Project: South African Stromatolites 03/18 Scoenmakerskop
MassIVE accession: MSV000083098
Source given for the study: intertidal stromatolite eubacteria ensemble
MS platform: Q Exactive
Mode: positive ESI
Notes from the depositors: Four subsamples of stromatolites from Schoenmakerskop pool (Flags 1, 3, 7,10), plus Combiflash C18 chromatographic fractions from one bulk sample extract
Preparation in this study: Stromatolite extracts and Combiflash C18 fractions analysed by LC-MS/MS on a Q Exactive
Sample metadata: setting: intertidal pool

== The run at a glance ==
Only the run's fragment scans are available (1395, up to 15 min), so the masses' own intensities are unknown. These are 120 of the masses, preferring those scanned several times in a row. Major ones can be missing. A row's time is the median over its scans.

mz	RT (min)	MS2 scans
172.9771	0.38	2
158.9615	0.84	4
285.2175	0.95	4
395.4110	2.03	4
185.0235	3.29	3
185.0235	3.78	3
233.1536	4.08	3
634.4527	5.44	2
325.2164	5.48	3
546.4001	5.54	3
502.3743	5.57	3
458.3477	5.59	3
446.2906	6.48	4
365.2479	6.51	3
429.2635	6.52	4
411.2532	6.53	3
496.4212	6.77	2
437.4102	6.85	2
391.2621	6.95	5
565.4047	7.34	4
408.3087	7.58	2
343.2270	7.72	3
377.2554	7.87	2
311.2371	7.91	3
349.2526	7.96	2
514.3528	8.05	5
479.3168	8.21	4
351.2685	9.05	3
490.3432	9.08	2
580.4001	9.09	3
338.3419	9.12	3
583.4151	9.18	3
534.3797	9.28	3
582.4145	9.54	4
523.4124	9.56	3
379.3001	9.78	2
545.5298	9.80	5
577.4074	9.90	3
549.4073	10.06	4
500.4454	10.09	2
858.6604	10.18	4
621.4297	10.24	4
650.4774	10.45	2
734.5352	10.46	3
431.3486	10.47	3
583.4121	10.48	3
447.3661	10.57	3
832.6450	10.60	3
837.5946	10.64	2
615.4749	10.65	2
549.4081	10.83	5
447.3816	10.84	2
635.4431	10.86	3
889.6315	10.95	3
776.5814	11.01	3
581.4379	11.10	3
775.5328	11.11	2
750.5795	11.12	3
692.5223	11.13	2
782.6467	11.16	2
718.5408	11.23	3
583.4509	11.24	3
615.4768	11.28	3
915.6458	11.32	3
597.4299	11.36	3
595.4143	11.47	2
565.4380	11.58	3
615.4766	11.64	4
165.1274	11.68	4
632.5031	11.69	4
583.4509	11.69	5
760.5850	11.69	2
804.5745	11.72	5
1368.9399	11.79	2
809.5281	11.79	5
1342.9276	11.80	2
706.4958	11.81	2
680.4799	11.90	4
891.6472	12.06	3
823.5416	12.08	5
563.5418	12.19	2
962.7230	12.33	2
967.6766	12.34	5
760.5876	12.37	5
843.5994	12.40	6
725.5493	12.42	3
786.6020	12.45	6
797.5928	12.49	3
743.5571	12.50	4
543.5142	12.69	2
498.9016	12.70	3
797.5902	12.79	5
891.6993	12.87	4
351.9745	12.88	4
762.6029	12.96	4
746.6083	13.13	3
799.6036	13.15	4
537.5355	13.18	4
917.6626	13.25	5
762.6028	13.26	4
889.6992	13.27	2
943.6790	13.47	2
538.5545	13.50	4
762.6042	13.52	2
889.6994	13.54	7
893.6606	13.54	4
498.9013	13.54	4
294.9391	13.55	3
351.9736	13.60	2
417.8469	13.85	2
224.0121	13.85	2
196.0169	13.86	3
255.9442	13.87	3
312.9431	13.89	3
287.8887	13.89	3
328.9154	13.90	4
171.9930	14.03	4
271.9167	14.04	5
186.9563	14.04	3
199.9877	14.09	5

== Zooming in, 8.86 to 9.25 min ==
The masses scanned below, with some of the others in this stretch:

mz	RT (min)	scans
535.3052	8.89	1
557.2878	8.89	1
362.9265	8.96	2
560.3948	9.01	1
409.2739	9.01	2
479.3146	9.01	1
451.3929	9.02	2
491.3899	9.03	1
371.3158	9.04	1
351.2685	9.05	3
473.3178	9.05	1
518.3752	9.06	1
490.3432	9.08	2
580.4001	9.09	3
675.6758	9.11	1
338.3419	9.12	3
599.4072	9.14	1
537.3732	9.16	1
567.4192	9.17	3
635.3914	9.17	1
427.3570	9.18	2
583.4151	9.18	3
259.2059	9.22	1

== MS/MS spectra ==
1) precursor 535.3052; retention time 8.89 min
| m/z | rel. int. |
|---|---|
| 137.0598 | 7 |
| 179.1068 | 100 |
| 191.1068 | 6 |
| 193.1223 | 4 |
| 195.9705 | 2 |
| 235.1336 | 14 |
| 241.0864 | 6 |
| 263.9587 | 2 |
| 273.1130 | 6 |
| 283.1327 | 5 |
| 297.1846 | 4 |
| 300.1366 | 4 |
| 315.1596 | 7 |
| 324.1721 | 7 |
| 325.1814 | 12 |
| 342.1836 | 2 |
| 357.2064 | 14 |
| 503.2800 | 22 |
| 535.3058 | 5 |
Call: Precursor loses CH4O to 503.2800. Candidate ion formulas, none certain: C33H43O6+, score 0.79. Assuming C33H43O6+: assigned product ions: 503.2800 C32H39O5+, 357.2064 C22H29O4+, 315.1596 C19H23O4+, 283.1327 C18H19O3+, 273.1130 C16H17O4+, 241.0864 C15H13O3+, 235.1336 C14H19O3+, 193.1223 C12H17O2+, 191.1068 C12H15O2+, 179.1068 C11H15O2+, 137.0598 C8H9O2+. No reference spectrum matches.

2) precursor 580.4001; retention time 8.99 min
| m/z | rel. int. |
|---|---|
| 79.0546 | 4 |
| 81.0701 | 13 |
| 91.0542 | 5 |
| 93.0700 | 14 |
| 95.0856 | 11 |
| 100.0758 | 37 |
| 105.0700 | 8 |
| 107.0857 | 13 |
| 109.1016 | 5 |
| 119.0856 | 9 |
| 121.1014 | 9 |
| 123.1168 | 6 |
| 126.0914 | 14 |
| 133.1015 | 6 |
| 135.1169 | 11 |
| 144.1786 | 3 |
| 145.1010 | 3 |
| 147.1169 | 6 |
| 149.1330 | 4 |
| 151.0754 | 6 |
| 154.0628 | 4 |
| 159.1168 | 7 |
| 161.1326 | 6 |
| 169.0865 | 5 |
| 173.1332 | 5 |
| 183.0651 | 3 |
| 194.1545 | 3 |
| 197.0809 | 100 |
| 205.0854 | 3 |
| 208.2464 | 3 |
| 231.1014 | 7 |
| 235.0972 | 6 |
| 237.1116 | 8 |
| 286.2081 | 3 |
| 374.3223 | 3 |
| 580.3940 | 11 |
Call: Ion formula probably C36H54NO5+.
Fragment ions:
  m/z 81.0701 C6H9+
  m/z 91.0542 C7H7+
  m/z 93.0700 C7H9+
  m/z 95.0856 C7H11+
  m/z 100.0758 C5H10NO+
  m/z 105.0700 C8H9+
  m/z 107.0857 C8H11+
  m/z 109.1016 C8H13+
  m/z 119.0856 C9H11+
  m/z 123.1168 C9H15+
  m/z 126.0914 C7H12NO+
  m/z 135.1169 C10H15+
  m/z 147.1169 C11H15+
  m/z 149.1330 C11H17+
  m/z 151.0754 C9H11O2+
  m/z 159.1168 C12H15+
  m/z 161.1326 C12H17+
  m/z 169.0865 C9H13O3+
  m/z 173.1332 C13H17+
  m/z 197.0809 C10H13O4+
  m/z 231.1014 C14H15O3+
  m/z 235.0972 C13H15O4+
  m/z 237.1116 C13H17O4+
  m/z 580.3940 C36H54NO5+ (precursor)

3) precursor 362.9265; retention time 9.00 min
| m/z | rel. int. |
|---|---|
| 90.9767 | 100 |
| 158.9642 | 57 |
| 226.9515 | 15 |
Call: Likely salt cluster ion.

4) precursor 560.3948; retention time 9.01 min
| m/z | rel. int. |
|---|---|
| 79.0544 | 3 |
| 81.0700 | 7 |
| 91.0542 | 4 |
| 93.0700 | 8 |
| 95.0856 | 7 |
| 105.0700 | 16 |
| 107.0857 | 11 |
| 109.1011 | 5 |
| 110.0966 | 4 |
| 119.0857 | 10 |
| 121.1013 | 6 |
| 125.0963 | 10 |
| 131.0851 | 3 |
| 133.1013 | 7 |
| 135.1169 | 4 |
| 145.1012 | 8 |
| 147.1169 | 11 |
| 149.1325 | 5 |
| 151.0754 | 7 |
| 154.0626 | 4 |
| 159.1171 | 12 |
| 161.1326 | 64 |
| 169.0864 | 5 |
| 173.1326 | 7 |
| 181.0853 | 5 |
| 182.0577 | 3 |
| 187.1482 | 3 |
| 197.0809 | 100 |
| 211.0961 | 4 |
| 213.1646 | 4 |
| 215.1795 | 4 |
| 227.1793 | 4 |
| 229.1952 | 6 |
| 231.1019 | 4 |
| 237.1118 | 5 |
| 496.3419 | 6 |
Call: Ion formula probably C33H54NO6+.
Fragment ions:
  m/z 81.0700 C6H9+
  m/z 91.0542 C7H7+
  m/z 93.0700 C7H9+
  m/z 95.0856 C7H11+
  m/z 105.0700 C8H9+
  m/z 107.0857 C8H11+
  m/z 109.1011 C8H13+
  m/z 110.0966 C7H12N+
  m/z 119.0857 C9H11+
  m/z 125.0963 C8H13O+
  m/z 135.1169 C10H15+
  m/z 145.1012 C11H13+
  m/z 147.1169 C11H15+
  m/z 149.1325 C11H17+
  m/z 151.0754 C9H11O2+
  m/z 159.1171 C12H15+
  m/z 161.1326 C12H17+
  m/z 169.0864 C9H13O3+
  m/z 173.1326 C13H17+
  m/z 181.0853 C10H13O3+
  m/z 197.0809 C10H13O4+
  m/z 229.1952 C17H25+
  m/z 231.1019 C14H15O3+
  m/z 237.1118 C13H17O4+
  m/z 496.3419 C31H46NO4+

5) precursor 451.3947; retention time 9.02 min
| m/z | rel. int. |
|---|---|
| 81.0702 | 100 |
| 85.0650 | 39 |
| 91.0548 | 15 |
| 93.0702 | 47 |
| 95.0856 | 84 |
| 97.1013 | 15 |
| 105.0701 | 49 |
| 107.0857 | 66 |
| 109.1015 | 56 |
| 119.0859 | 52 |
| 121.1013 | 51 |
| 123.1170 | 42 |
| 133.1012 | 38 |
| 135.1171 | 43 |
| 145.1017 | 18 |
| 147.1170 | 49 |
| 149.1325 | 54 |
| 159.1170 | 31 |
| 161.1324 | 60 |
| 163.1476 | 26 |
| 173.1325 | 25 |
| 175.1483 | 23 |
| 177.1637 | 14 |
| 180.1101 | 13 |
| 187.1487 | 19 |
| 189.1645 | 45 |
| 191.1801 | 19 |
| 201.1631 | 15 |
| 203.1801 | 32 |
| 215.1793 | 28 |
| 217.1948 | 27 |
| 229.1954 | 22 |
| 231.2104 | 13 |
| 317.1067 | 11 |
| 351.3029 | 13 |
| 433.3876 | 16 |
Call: Ion formula C32H51O+; adduct and structure open.
Fragment ions:
  m/z 81.0702 C6H9+
  m/z 85.0650 C5H9O+
  m/z 91.0548 C7H7+
  m/z 93.0702 C7H9+
  m/z 95.0856 C7H11+
  m/z 97.1013 C7H13+
  m/z 105.0701 C8H9+
  m/z 107.0857 C8H11+
  m/z 109.1015 C8H13+
  m/z 119.0859 C9H11+
  m/z 123.1170 C9H15+
  m/z 135.1171 C10H15+
  m/z 145.1017 C11H13+
  m/z 147.1170 C11H15+
  m/z 149.1325 C11H17+
  m/z 159.1170 C12H15+
  m/z 161.1324 C12H17+
  m/z 163.1476 C12H19+
  m/z 173.1325 C13H17+
  m/z 175.1483 C13H19+
  m/z 177.1637 C13H21+
  m/z 187.1487 C14H19+
  m/z 189.1645 C14H21+
  m/z 191.1801 C14H23+
  m/z 201.1631 C15H21+
  m/z 203.1801 C15H23+
  m/z 215.1793 C16H23+
  m/z 217.1948 C16H25+
  m/z 229.1954 C17H25+
  m/z 231.2104 C17H27+

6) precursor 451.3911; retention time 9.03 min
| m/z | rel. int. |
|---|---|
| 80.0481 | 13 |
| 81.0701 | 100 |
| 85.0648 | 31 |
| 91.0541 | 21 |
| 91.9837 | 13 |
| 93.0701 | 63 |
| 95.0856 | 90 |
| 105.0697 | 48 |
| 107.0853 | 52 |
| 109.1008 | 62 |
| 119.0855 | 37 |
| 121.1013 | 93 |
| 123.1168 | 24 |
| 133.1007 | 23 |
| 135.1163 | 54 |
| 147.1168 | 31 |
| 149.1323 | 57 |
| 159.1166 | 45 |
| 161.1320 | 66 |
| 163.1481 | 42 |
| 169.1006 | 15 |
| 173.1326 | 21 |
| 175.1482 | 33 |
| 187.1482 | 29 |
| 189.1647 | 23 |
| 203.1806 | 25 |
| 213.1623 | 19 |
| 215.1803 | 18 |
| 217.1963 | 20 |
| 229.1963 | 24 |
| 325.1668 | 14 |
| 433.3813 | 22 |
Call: Precursor loses H2O to 433.3813. Fragments with one fitting formula: 173.1326 C13H17+, 163.1481 C12H19+, 161.1320 C12H17+, 159.1166 C12H15+, 149.1323 C11H17+, 147.1168 C11H15+, 135.1163 C10H15+, 123.1168 C9H15+, 119.0855 C9H11+, 109.1008 C8H13+, 107.0853 C8H11+, 105.0697 C8H9+, 95.0856 C7H11+, 93.0701 C7H9+, 91.0541 C7H7+, 85.0648 C5H9O+, 81.0701 C6H9+. Possible markers: 91.0541 (benzyl or tropylium). Candidate ion formulas, none certain: C27H51N2O3+, score 0.41. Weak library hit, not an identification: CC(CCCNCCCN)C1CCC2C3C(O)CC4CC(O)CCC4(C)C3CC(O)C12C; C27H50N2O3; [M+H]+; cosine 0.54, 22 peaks.

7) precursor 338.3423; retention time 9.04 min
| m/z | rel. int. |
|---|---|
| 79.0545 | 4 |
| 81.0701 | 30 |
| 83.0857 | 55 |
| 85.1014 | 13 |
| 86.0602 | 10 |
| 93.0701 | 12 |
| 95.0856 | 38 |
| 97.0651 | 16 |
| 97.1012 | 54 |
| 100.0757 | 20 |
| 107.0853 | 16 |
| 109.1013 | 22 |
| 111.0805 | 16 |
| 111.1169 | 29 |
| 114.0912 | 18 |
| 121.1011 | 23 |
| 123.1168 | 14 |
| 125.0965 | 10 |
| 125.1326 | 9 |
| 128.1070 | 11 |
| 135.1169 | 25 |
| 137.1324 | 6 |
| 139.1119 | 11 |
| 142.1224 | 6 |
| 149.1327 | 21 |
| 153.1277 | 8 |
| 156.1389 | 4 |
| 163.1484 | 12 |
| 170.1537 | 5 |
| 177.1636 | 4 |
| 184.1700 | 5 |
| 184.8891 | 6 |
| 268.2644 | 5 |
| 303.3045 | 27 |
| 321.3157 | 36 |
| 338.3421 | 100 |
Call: C22H44NO+; most likely C22H43NO as [M+H]+. No structure assigned. Likely class: Fatty Acyls.
Fragment ions:
  m/z 79.0545 C6H7+
  m/z 81.0701 C6H9+
  m/z 83.0857 C6H11+
  m/z 85.1014 C6H13+
  m/z 86.0602 C4H8NO+
  m/z 93.0701 C7H9+
  m/z 95.0856 C7H11+
  m/z 97.0651 C6H9O+
  m/z 97.1012 C7H13+
  m/z 100.0757 C5H10NO+
  m/z 107.0853 C8H11+
  m/z 109.1013 C8H13+
  m/z 111.0805 C7H11O+
  m/z 111.1169 C8H15+
  m/z 114.0912 C6H12NO+
  m/z 123.1168 C9H15+
  m/z 125.0965 C8H13O+
  m/z 125.1326 C9H17+
  m/z 128.1070 C7H14NO+
  m/z 135.1169 C10H15+
  m/z 137.1324 C10H17+
  m/z 139.1119 C9H15O+
  m/z 142.1224 C8H16NO+
  m/z 149.1327 C11H17+
  m/z 153.1277 C10H17O+
  m/z 156.1389 C9H18NO+
  m/z 163.1484 C12H19+
  m/z 170.1537 C10H20NO+
  m/z 177.1636 C13H21+
  m/z 184.1700 C11H22NO+
  m/z 268.2644 C17H34NO+ (C5H10 lost)
  m/z 303.3045 C22H39+ (H2O + NH3 lost)
  m/z 321.3157 C22H41O+ (NH3 lost)
  m/z 338.3421 C22H44NO+ (precursor)

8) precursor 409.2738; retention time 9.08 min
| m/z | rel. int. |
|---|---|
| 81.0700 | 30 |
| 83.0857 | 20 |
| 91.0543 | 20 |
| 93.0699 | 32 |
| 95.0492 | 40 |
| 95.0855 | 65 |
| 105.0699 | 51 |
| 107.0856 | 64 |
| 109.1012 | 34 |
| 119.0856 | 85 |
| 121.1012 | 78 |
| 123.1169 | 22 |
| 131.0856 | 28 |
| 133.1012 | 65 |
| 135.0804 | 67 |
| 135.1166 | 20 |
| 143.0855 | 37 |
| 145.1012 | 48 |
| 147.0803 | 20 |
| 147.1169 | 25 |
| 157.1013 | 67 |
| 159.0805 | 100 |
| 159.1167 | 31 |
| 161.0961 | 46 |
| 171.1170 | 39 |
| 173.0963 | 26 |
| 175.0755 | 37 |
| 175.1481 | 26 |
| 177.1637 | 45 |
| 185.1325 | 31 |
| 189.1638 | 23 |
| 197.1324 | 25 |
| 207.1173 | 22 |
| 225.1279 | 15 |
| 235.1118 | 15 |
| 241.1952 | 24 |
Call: C27H37O3+; most likely C27H36O3 as [M+H]+. No structure assigned.
Ranked candidates for C27H36O3 [M+H]+:
  Apo-10'-violaxanthal, CC(C=CC=O)=CC=CC=C(C)C=CC=C(C)C=CC12OC1(C)CC(O)CC2(C)C (0.16)
  CC(C=CC=O)=CC=CC=C(C)C=CC=C(C)C1C=C2C(C)(C)CC(O)CC2(C)O1 (in silico) (0.07)
  not listed (0.77)
Fragment ions:
  m/z 81.0700 C6H9+
  m/z 83.0857 C6H11+
  m/z 91.0543 C7H7+
  m/z 93.0699 C7H9+
  m/z 95.0492 C6H7O+
  m/z 95.0855 C7H11+
  m/z 105.0699 C8H9+
  m/z 107.0856 C8H11+
  m/z 109.1012 C8H13+
  m/z 119.0856 C9H11+
  m/z 123.1169 C9H15+
  m/z 131.0856 C10H11+
  m/z 135.0804 C9H11O+
  m/z 135.1166 C10H15+
  m/z 143.0855 C11H11+
  m/z 145.1012 C11H13+
  m/z 147.0803 C10H11O+
  m/z 147.1169 C11H15+
  m/z 157.1013 C12H13+
  m/z 159.0805 C11H11O+
  m/z 159.1167 C12H15+
  m/z 161.0961 C11H13O+
  m/z 171.1170 C13H15+
  m/z 173.0963 C12H13O+
  m/z 175.0755 C11H11O2+
  m/z 175.1481 C13H19+
  m/z 177.1637 C13H21+
  m/z 185.1325 C14H17+
  m/z 189.1638 C14H21+
  m/z 197.1324 C15H17+
  m/z 207.1173 C16H15+
  m/z 225.1279 C16H17O+
  m/z 235.1118 C17H15O+
  m/z 241.1952 C18H25+

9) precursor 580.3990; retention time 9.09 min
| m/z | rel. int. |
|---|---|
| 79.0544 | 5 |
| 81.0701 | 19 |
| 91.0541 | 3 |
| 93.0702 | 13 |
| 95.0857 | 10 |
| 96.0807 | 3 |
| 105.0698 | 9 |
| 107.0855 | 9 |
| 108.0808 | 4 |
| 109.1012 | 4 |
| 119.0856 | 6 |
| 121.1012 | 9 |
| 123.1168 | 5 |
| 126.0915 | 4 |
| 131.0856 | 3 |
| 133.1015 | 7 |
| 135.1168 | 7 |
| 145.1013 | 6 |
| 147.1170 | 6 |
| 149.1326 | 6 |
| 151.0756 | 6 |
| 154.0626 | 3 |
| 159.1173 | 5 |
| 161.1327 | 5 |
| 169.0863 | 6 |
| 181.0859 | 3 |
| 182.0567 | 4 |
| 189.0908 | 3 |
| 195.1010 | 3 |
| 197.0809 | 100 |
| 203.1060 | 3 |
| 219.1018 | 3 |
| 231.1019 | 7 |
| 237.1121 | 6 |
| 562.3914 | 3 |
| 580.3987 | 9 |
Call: Ion formula probably C36H54NO5+.
Fragment ions:
  m/z 79.0544 C6H7+
  m/z 81.0701 C6H9+
  m/z 93.0702 C7H9+
  m/z 95.0857 C7H11+
  m/z 105.0698 C8H9+
  m/z 107.0855 C8H11+
  m/z 108.0808 C7H10N+
  m/z 109.1012 C8H13+
  m/z 119.0856 C9H11+
  m/z 123.1168 C9H15+
  m/z 126.0915 C7H12NO+
  m/z 135.1168 C10H15+
  m/z 145.1013 C11H13+
  m/z 147.1170 C11H15+
  m/z 149.1326 C11H17+
  m/z 151.0756 C9H11O2+
  m/z 159.1173 C12H15+
  m/z 161.1327 C12H17+
  m/z 169.0863 C9H13O3+
  m/z 197.0809 C10H13O4+
  m/z 231.1019 C14H15O3+
  m/z 237.1121 C13H17O4+
  m/z 580.3987 C36H54NO5+ (precursor)

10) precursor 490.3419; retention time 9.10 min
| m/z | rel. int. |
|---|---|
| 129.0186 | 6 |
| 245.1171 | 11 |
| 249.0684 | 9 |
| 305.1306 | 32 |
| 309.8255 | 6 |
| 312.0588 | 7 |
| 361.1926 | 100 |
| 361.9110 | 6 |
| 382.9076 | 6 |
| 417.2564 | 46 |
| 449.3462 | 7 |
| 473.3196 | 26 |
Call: Ion formula probably C29H49NO3P+. Likely class: Benzene and substituted derivatives.
Fragment ions:
  m/z 249.0684 C13H14O3P+
  m/z 305.1306 C17H22O3P+
  m/z 361.1926 C21H30O3P+
  m/z 417.2564 C25H38O3P+ (C4H11N lost)
  m/z 473.3196 C29H46O3P+ (NH3 lost)

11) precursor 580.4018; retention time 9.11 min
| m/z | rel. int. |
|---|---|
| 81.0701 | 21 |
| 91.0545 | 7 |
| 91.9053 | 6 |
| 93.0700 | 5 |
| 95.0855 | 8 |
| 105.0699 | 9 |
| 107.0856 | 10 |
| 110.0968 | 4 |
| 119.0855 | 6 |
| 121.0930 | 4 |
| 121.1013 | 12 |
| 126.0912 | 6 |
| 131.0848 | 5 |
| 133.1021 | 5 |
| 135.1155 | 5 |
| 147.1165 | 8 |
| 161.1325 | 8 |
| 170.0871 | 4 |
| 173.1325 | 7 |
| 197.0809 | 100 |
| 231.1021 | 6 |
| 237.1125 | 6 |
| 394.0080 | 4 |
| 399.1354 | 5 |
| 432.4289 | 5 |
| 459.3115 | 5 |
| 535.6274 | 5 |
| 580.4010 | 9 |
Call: Ion formula probably C36H54NO5+.
Fragment ions:
  m/z 81.0701 C6H9+
  m/z 91.0545 C7H7+
  m/z 93.0700 C7H9+
  m/z 95.0855 C7H11+
  m/z 105.0699 C8H9+
  m/z 107.0856 C8H11+
  m/z 110.0968 C7H12N+
  m/z 119.0855 C9H11+
  m/z 126.0912 C7H12NO+
  m/z 131.0848 C10H11+
  m/z 147.1165 C11H15+
  m/z 161.1325 C12H17+
  m/z 173.1325 C13H17+
  m/z 197.0809 C10H13O4+
  m/z 231.1021 C14H15O3+
  m/z 237.1125 C13H17O4+
  m/z 459.3115 C28H43O5+
  m/z 580.4010 C36H54NO5+ (precursor)

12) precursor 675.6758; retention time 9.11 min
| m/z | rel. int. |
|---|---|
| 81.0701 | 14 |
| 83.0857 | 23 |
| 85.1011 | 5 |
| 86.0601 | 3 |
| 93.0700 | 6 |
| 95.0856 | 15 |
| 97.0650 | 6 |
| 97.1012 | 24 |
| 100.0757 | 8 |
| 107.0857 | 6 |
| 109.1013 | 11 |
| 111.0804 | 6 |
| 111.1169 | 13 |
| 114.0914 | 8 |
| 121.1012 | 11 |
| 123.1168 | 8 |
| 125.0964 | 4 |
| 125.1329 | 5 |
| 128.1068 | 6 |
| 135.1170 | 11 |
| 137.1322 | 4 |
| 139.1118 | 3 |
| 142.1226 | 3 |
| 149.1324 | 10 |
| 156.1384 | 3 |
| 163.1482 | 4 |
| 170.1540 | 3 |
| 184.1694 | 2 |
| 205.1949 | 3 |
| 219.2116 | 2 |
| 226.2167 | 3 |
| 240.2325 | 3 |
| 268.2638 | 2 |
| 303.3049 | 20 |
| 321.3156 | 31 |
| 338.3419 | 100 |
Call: Elutes with scan 7, and together they fit one molecule, C22H43NO, as [M+H]+ there and [2M+H]+ here. The ion is then C44H87N2O2+.
Fragment ions:
  m/z 81.0701 C6H9+
  m/z 83.0857 C6H11+
  m/z 85.1011 C6H13+
  m/z 93.0700 C7H9+
  m/z 95.0856 C7H11+
  m/z 97.0650 C6H9O+
  m/z 97.1012 C7H13+
  m/z 100.0757 C5H10NO+
  m/z 107.0857 C8H11+
  m/z 109.1013 C8H13+
  m/z 111.0804 C7H11O+
  m/z 111.1169 C8H15+
  m/z 114.0914 C6H12NO+
  m/z 123.1168 C9H15+
  m/z 125.1329 C9H17+
  m/z 128.1068 C7H14NO+
  m/z 135.1170 C10H15+
  m/z 149.1324 C11H17+
  m/z 163.1482 C12H19+
  m/z 303.3049 C22H39+
  m/z 321.3156 C22H41O+
  m/z 338.3419 C22H44NO+

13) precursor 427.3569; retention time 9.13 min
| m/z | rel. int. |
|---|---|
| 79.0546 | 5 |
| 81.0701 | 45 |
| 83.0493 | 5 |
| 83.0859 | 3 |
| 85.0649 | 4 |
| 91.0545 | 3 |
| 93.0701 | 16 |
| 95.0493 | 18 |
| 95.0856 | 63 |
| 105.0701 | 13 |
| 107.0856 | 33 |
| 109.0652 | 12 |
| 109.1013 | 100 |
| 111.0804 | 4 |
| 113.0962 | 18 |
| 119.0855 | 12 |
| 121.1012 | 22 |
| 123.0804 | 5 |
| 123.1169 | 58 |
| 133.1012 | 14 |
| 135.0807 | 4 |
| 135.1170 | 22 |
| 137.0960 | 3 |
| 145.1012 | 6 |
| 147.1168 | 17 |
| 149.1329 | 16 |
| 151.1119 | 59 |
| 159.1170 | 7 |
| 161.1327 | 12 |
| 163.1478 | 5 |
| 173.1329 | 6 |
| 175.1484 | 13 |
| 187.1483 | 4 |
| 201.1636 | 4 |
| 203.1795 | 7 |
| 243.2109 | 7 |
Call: Ion formula C29H47O2+; adduct and structure open. Likely class: Prenol lipids.
Fragment ions:
  m/z 79.0546 C6H7+
  m/z 81.0701 C6H9+
  m/z 83.0493 C5H7O+
  m/z 93.0701 C7H9+
  m/z 95.0493 C6H7O+
  m/z 95.0856 C7H11+
  m/z 105.0701 C8H9+
  m/z 107.0856 C8H11+
  m/z 109.0652 C7H9O+
  m/z 109.1013 C8H13+
  m/z 111.0804 C7H11O+
  m/z 113.0962 C7H13O+
  m/z 119.0855 C9H11+
  m/z 123.0804 C8H11O+
  m/z 123.1169 C9H15+
  m/z 135.1170 C10H15+
  m/z 145.1012 C11H13+
  m/z 147.1168 C11H15+
  m/z 149.1329 C11H17+
  m/z 151.1119 C10H15O+
  m/z 159.1170 C12H15+
  m/z 161.1327 C12H17+
  m/z 163.1478 C12H19+
  m/z 173.1329 C13H17+
  m/z 175.1484 C13H19+
  m/z 187.1483 C14H19+
  m/z 201.1636 C15H21+
  m/z 203.1795 C15H23+
  m/z 243.2109 C18H27+

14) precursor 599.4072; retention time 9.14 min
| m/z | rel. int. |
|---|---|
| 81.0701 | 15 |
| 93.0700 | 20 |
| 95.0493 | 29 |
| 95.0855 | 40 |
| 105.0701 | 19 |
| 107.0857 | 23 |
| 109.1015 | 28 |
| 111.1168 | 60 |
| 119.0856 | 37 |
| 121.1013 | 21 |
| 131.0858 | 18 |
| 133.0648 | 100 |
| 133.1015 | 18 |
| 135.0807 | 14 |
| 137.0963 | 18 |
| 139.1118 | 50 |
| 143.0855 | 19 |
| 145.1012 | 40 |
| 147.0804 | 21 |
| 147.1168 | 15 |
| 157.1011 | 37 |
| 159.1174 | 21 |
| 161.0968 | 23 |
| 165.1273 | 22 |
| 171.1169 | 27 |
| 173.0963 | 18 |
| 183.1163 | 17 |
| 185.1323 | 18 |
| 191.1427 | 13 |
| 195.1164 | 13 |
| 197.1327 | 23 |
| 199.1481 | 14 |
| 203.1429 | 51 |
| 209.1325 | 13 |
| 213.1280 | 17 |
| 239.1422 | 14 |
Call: Ion formula C40H55O4+; adduct and structure open. Likely class: Prenol lipids.
Fragment ions:
  m/z 81.0701 C6H9+
  m/z 93.0700 C7H9+
  m/z 95.0493 C6H7O+
  m/z 95.0855 C7H11+
  m/z 105.0701 C8H9+
  m/z 107.0857 C8H11+
  m/z 109.1015 C8H13+
  m/z 111.1168 C8H15+
  m/z 119.0856 C9H11+
  m/z 131.0858 C10H11+
  m/z 133.0648 C9H9O+
  m/z 135.0807 C9H11O+
  m/z 137.0963 C9H13O+
  m/z 139.1118 C9H15O+
  m/z 143.0855 C11H11+
  m/z 145.1012 C11H13+
  m/z 147.0804 C10H11O+
  m/z 147.1168 C11H15+
  m/z 157.1011 C12H13+
  m/z 159.1174 C12H15+
  m/z 161.0968 C11H13O+
  m/z 165.1273 C11H17O+
  m/z 171.1169 C13H15+
  m/z 173.0963 C12H13O+
  m/z 183.1163 C14H15+
  m/z 185.1323 C14H17+
  m/z 191.1427 C13H19O+
  m/z 195.1164 C15H15+
  m/z 197.1327 C15H17+
  m/z 199.1481 C15H19+
  m/z 203.1429 C14H19O+
  m/z 209.1325 C16H17+
  m/z 213.1280 C15H17O+
  m/z 239.1422 C17H19O+

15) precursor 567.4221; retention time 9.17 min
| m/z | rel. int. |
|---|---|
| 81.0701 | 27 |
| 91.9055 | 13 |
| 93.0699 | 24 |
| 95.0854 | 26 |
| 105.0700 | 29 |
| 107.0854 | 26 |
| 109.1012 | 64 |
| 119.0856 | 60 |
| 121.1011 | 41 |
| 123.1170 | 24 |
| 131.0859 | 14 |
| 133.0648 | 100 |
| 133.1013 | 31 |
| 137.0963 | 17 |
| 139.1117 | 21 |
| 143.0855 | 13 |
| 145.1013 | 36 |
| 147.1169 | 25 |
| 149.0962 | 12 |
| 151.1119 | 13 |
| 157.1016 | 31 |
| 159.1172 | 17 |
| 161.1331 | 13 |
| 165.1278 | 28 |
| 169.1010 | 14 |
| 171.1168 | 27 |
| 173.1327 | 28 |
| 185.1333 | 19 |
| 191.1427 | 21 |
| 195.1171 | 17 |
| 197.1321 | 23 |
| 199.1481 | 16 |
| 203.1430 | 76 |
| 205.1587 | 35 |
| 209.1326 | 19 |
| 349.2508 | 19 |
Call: C40H55O2+; most likely C40H54O2 as [M+H]+. No structure assigned. Likely class: Prenol lipids.
Ranked candidates for C40H54O2 [M+H]+:
  3'-Hydroxyechinenone, CC(C=CC=C(C)C=CC1=C(C)CC(O)CC1(C)C)=CC=CC=C(C)C=CC=C(C)C=CC1=C(C)C(=O)CCC1(C)C (0.17)
  4'-hydroxyechinenone, CC(C=CC=C(C)C=CC1=C(C)C(=O)CCC1(C)C)=CC=CC=C(C)C=CC=C(C)C=CC1=C(C)C(O)CCC1(C)C (0.10)
  CC(C=CC=C(C)C=CC1=C(C)C(=O)CCC1(C)C)=CC=CC=C(C)C=CC=C(C)C=CC1=C(C)CCC(O)C1(C)C (0.04)
  not listed (0.69)
Fragment ions:
  m/z 81.0701 C6H9+
  m/z 93.0699 C7H9+
  m/z 95.0854 C7H11+
  m/z 105.0700 C8H9+
  m/z 107.0854 C8H11+
  m/z 109.1012 C8H13+
  m/z 119.0856 C9H11+
  m/z 123.1170 C9H15+
  m/z 131.0859 C10H11+
  m/z 133.0648 C9H9O+
  m/z 137.0963 C9H13O+
  m/z 139.1117 C9H15O+
  m/z 143.0855 C11H11+
  m/z 145.1013 C11H13+
  m/z 147.1169 C11H15+
  m/z 149.0962 C10H13O+
  m/z 151.1119 C10H15O+
  m/z 157.1016 C12H13+
  m/z 159.1172 C12H15+
  m/z 161.1331 C12H17+
  m/z 165.1278 C11H17O+
  m/z 169.1010 C13H13+
  m/z 171.1168 C13H15+
  m/z 173.1327 C13H17+
  m/z 185.1333 C14H17+
  m/z 191.1427 C13H19O+
  m/z 195.1171 C15H15+
  m/z 197.1321 C15H17+
  m/z 199.1481 C15H19+
  m/z 203.1430 C14H19O+
  m/z 205.1587 C14H21O+
  m/z 209.1326 C16H17+

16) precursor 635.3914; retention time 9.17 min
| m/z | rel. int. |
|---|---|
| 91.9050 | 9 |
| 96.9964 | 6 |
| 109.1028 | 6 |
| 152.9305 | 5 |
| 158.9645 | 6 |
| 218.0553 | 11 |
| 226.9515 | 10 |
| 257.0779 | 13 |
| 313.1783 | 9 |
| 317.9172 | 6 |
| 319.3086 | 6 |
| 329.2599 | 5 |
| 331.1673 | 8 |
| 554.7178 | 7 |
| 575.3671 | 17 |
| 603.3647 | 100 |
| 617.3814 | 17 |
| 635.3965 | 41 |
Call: Precursor loses H2O to 617.3814, CH4O to 603.3647. No confident formula. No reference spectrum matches.

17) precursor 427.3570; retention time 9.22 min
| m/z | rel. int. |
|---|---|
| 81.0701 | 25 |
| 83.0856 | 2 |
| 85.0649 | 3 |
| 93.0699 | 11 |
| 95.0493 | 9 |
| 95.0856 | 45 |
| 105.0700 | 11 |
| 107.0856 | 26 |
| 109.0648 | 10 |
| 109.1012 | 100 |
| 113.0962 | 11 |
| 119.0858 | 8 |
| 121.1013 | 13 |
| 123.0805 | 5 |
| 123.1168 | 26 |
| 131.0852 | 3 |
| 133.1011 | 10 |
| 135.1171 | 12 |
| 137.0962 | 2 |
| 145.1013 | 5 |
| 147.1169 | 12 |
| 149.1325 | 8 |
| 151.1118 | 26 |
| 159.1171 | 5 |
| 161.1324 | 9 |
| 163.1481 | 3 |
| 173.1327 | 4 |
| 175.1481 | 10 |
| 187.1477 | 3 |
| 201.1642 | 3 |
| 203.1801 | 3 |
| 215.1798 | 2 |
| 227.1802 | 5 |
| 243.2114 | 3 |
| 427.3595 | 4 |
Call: Ion formula C29H47O2+; adduct and structure open. Likely class: Prenol lipids.
Fragment ions:
  m/z 81.0701 C6H9+
  m/z 93.0699 C7H9+
  m/z 95.0493 C6H7O+
  m/z 95.0856 C7H11+
  m/z 105.0700 C8H9+
  m/z 107.0856 C8H11+
  m/z 109.0648 C7H9O+
  m/z 109.1012 C8H13+
  m/z 113.0962 C7H13O+
  m/z 119.0858 C9H11+
  m/z 123.0805 C8H11O+
  m/z 123.1168 C9H15+
  m/z 135.1171 C10H15+
  m/z 145.1013 C11H13+
  m/z 147.1169 C11H15+
  m/z 149.1325 C11H17+
  m/z 151.1118 C10H15O+
  m/z 159.1171 C12H15+
  m/z 161.1324 C12H17+
  m/z 173.1327 C13H17+
  m/z 175.1481 C13H19+
  m/z 227.1802 C17H23+
  m/z 427.3595 C29H47O2+ (precursor)

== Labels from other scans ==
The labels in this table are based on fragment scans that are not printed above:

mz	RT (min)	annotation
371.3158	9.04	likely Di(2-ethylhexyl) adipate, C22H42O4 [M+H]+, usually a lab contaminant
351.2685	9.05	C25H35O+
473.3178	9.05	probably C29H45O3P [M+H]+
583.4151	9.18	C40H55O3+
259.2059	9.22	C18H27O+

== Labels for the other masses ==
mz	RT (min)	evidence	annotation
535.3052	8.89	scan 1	not assigned
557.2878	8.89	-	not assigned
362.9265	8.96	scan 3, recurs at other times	probably a salt cluster ion (perhaps background, or a peak's tail)
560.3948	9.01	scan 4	tentatively C33H54NO6+
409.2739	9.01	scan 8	probably C27H36O3 [M+H]+
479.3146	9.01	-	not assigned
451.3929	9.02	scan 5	C32H51O+
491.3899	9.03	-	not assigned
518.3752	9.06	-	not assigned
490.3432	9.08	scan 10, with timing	probably [M+NH4]+ of the molecule that gives 473.3178 (C29H45O3P)
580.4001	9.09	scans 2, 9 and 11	tentatively C36H54NO5+
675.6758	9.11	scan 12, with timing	probably [2M+H]+ of the molecule that gives 338.3419 (C22H43NO)
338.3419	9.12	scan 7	probably C22H43NO [M+H]+
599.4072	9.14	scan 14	C40H55O4+
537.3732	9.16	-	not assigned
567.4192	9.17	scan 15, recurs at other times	probably C40H54O2 [M+H]+ (perhaps background, or a peak's tail)
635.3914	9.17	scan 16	not assigned
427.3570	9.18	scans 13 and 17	C29H47O2+

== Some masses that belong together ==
- At 9.05 min, 2 masses probably come from one molecule, C29H45O3P: 473.3178 [M+H]+ and 490.3432 [M+NH4]+.
- At 9.12 min, 2 masses probably come from one molecule, C22H43NO: 338.3419 [M+H]+ and 675.6758 [2M+H]+.